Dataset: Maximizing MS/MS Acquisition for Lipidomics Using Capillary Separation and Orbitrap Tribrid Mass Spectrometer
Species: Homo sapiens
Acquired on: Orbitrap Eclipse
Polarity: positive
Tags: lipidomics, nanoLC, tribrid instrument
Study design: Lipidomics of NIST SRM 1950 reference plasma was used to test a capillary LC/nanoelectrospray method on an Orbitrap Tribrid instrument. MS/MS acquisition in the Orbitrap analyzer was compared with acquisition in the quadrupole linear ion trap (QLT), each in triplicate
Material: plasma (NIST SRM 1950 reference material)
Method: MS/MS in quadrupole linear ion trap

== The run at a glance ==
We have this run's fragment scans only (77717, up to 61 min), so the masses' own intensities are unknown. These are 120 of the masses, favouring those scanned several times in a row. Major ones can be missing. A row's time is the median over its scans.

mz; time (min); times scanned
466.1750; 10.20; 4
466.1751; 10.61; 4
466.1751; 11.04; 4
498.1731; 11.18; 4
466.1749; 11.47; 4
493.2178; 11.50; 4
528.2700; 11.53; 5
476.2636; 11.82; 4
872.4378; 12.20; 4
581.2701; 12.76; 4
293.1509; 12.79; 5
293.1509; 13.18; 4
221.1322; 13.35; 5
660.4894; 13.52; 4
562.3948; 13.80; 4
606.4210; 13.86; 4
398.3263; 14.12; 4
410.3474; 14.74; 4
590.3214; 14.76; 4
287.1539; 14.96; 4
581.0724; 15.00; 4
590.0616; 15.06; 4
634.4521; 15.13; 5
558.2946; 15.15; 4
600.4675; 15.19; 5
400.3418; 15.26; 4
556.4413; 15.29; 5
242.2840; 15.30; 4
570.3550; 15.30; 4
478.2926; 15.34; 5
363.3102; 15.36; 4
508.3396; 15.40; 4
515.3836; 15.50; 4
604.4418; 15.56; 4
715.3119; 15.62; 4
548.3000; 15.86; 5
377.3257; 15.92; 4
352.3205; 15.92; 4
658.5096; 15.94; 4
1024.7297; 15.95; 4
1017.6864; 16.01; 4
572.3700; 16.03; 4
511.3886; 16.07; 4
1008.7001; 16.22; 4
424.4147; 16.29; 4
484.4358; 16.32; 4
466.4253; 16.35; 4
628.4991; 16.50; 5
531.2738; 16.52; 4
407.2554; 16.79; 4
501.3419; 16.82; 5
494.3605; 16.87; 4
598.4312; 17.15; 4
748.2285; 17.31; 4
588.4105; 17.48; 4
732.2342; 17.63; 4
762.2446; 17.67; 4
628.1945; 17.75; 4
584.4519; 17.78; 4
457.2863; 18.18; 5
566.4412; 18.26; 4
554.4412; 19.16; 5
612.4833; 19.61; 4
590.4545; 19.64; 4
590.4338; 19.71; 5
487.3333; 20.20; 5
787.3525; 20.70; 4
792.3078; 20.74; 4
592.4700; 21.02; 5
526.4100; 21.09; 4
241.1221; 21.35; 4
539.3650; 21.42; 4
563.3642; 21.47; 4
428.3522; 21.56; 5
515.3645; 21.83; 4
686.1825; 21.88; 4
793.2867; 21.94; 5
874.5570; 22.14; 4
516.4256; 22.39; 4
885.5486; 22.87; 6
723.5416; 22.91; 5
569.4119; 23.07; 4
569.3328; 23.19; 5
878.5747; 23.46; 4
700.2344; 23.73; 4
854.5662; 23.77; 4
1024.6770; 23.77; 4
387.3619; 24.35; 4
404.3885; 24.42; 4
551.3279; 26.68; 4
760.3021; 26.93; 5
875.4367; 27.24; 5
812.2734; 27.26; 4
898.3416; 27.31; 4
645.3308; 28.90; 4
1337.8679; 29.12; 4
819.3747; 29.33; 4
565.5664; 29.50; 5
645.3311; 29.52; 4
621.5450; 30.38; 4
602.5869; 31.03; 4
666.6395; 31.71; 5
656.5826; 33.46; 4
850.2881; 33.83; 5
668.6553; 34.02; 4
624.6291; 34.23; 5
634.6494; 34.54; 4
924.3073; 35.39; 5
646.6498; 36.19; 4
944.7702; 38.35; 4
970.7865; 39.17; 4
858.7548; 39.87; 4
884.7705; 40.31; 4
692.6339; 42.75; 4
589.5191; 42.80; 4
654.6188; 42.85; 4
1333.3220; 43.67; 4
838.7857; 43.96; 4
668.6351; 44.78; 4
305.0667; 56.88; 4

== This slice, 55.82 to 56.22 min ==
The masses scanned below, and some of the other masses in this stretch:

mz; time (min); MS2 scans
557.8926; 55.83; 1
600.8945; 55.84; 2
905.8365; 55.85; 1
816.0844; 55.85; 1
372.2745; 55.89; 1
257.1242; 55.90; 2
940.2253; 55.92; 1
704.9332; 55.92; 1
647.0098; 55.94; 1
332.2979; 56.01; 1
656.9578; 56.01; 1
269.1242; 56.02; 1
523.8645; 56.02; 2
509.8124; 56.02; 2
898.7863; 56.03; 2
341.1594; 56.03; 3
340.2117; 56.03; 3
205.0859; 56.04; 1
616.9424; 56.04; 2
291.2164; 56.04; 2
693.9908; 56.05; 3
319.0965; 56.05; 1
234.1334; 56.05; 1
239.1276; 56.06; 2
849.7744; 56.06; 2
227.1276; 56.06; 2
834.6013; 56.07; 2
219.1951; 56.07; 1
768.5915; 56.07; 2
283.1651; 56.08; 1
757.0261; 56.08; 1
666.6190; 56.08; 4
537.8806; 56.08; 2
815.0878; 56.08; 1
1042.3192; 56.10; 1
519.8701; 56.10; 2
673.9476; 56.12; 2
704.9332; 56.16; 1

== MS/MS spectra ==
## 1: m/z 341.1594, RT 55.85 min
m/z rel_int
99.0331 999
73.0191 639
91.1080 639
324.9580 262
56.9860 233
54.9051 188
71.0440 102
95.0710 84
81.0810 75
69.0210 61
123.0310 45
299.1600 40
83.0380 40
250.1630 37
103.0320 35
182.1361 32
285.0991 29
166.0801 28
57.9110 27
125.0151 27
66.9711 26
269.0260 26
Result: Tentative composition C17H25O7+. Another ion of the same compound would help confirm this. Some main peaks are unassigned, so the spectrum may be mixed.

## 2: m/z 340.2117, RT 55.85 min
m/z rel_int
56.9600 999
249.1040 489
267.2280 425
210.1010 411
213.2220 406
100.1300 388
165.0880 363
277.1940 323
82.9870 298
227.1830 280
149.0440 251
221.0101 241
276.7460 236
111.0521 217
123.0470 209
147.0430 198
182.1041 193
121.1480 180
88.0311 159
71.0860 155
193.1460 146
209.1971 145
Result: Tentative composition C18H30NO5+. Some main peaks are unassigned, so the spectrum may be mixed.

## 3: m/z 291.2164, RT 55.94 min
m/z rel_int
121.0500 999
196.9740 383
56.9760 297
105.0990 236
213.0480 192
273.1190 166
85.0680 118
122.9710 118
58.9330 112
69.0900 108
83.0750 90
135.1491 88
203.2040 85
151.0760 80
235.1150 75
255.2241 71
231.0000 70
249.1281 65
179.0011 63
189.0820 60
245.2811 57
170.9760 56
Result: Tentative composition C15H31O5+.

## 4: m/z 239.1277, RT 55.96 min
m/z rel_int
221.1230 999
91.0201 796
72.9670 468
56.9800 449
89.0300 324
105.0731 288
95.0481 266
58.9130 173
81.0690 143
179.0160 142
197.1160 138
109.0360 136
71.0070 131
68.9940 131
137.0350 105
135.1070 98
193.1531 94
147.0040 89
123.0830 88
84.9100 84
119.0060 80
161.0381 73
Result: Tentative composition C13H19O4+. Some main peaks are unassigned, so the spectrum may be mixed.

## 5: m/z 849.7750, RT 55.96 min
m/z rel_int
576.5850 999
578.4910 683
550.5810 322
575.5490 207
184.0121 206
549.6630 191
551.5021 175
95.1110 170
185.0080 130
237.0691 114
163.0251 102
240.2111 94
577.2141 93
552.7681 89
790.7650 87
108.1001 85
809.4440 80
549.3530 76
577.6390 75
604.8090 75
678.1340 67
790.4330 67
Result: Tentative composition C53H102NO6+. What was isolated is the M+1 isotope of that ion.

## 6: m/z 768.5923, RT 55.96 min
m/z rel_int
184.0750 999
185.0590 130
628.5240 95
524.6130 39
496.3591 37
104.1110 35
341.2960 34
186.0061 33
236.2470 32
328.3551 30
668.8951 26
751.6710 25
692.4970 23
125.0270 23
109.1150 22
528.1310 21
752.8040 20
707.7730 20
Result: The ion is C44H83NO7P+. Likely class: Glycerophospholipids. A better scan would help confirm this.
Peaks:
- 185.0590 = C12H9O2+
- 184.0750 = C12H10NO+

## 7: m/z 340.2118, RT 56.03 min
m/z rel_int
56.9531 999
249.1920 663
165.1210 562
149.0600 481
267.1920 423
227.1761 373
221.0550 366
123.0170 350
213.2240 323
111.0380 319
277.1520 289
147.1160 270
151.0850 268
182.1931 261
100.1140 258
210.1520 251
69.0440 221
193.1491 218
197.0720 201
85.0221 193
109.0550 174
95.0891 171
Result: Tentative composition C18H30NO5+.

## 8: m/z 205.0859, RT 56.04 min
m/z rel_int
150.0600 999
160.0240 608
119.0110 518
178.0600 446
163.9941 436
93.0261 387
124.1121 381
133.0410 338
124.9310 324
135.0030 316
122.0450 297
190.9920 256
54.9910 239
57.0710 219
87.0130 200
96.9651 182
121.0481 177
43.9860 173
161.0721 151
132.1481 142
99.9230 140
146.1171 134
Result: Tentative composition C12H13O3+. Some main peaks are unassigned, so the spectrum may be mixed.

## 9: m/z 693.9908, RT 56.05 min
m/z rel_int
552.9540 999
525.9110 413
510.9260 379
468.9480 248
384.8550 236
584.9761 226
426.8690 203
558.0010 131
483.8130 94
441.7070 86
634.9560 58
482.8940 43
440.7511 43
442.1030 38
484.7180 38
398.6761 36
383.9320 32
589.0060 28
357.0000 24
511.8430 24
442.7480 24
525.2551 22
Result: Reads as inorganic or metal-containing ion.

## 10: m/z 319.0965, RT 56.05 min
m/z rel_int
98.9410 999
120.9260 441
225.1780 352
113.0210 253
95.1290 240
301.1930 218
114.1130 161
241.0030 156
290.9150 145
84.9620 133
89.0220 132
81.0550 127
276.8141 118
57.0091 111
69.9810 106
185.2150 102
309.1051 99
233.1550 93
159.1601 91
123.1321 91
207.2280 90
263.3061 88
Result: No formula scored well. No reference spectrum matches.

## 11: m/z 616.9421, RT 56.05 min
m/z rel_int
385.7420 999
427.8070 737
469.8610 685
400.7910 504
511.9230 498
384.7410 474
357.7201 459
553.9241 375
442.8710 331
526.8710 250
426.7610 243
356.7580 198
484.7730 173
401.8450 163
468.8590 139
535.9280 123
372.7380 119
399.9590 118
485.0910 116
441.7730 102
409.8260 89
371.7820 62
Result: Reads as inorganic or metal-containing ion.

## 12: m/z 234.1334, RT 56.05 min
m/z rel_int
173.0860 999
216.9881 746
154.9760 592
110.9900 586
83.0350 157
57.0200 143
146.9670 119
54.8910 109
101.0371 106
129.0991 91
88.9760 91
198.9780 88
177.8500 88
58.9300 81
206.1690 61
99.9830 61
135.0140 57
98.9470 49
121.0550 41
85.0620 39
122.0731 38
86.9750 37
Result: Tentative composition C10H20NO5+. A better scan would help confirm this. Some main peaks are unassigned, so the spectrum may be mixed.

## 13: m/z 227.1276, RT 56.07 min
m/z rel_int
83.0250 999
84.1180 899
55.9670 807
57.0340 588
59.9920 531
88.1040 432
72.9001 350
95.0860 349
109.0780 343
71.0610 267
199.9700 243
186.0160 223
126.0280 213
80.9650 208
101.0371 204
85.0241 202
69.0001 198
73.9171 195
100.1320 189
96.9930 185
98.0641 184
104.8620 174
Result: Tentative composition C12H19O4+. Some main peaks are unassigned, so the spectrum may be mixed.

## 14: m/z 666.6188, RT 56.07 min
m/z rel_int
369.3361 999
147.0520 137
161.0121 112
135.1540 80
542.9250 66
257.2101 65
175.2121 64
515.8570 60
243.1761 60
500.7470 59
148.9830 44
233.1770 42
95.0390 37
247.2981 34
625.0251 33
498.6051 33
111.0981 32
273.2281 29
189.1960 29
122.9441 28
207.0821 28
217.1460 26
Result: The ion is C45H80NO2+. A better scan would help confirm this.

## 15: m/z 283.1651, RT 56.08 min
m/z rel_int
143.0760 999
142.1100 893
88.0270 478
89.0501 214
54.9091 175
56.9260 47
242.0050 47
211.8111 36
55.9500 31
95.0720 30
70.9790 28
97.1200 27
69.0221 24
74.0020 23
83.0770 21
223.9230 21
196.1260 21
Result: Tentative composition C14H23N2O4+. A better scan would help confirm this. Some main peaks are unassigned, so the spectrum may be mixed.

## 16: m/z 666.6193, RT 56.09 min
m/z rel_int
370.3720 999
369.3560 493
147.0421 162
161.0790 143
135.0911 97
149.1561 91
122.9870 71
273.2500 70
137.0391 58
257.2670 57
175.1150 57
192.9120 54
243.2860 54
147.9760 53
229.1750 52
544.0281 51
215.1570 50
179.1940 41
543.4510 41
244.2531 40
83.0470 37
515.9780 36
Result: The ion is C45H80NO2+. A better scan would help confirm this. Some main peaks are unassigned, so the spectrum may be mixed.

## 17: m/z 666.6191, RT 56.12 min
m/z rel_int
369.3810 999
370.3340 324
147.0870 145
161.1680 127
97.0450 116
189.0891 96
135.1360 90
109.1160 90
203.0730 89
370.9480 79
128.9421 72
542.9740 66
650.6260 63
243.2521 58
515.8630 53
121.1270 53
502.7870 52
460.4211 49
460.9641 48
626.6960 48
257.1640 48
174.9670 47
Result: Tentative composition C45H80NO2+. A better scan would help confirm this. Some main peaks are unassigned, so the spectrum may be mixed.

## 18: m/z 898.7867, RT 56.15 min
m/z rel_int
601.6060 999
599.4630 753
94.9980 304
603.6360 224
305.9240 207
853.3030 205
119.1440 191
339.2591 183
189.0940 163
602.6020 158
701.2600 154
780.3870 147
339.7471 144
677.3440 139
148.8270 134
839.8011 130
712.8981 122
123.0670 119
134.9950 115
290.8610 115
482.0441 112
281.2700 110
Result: Tentative composition C57H104NO6+.

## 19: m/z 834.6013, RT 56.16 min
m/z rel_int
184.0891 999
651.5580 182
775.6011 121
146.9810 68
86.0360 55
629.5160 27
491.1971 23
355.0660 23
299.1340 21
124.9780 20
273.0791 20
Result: A weak lead: PC 40:6, C48H84NO8P, [M+H]+. A better scan would help confirm this.
Peaks:
- 651.5580 = C43H73NO3+•

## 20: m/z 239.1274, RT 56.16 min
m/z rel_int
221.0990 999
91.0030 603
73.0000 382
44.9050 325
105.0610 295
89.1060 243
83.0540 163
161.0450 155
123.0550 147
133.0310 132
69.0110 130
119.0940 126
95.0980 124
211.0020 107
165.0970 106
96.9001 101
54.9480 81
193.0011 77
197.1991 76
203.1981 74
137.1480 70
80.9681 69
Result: No formula scored well. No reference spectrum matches.

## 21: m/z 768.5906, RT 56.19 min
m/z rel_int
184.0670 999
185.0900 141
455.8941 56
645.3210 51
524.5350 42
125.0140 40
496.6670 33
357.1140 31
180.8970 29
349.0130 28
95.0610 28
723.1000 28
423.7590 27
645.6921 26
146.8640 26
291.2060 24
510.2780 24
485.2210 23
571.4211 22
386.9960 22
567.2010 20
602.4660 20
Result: Tentative composition C44H83NO7P+. Some main peaks are unassigned, so the spectrum may be mixed.

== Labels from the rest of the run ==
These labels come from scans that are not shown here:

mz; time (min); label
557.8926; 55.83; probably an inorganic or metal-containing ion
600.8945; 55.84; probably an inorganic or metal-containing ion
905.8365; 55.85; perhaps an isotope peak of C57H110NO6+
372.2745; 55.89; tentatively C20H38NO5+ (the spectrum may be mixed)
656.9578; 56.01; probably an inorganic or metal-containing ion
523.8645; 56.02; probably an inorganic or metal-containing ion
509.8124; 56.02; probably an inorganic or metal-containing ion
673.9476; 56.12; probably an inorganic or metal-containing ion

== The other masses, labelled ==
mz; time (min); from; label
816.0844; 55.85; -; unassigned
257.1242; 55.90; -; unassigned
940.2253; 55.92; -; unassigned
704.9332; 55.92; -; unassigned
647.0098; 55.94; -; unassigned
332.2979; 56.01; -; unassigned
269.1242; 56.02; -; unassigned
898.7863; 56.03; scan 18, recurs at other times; tentatively C57H104NO6+ (perhaps background, or a peak's tail)
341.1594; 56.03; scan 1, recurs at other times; tentatively C17H25O7+ (the spectrum may be mixed) (perhaps background, or a peak's tail)
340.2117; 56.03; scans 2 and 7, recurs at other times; tentatively C18H30NO5+ (the spectrum may be mixed) (perhaps background, or a peak's tail)
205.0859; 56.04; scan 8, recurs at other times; tentatively C12H13O3+ (the spectrum may be mixed) (perhaps background, or a peak's tail)
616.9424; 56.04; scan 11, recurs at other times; probably an inorganic or metal-containing ion (perhaps background, or a peak's tail)
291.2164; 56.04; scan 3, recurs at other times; tentatively C15H31O5+ (perhaps background, or a peak's tail)
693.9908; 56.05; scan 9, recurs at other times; probably an inorganic or metal-containing ion (perhaps background, or a peak's tail)
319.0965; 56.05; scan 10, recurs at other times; unassigned (perhaps background, or a peak's tail)
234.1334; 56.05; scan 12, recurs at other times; tentatively C10H20NO5+ (the spectrum may be mixed) (perhaps background, or a peak's tail)
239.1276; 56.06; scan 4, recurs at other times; tentatively C13H19O4+ (the spectrum may be mixed) (perhaps background, or a peak's tail)
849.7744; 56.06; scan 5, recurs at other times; perhaps an isotope peak of C53H102NO6+ (perhaps background, or a peak's tail)
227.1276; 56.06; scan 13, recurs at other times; tentatively C12H19O4+ (the spectrum may be mixed) (perhaps background, or a peak's tail)
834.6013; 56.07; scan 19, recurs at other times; tentatively PC 40:6, C48H84NO8P [M+H]+ (perhaps background, or a peak's tail)
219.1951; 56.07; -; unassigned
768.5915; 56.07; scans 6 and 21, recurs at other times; probably C44H83NO7P+ (perhaps background, or a peak's tail)
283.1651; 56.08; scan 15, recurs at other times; tentatively C14H23N2O4+ (the spectrum may be mixed) (perhaps background, or a peak's tail)
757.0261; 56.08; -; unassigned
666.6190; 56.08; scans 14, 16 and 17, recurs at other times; probably C45H80NO2+ (perhaps background, or a peak's tail)
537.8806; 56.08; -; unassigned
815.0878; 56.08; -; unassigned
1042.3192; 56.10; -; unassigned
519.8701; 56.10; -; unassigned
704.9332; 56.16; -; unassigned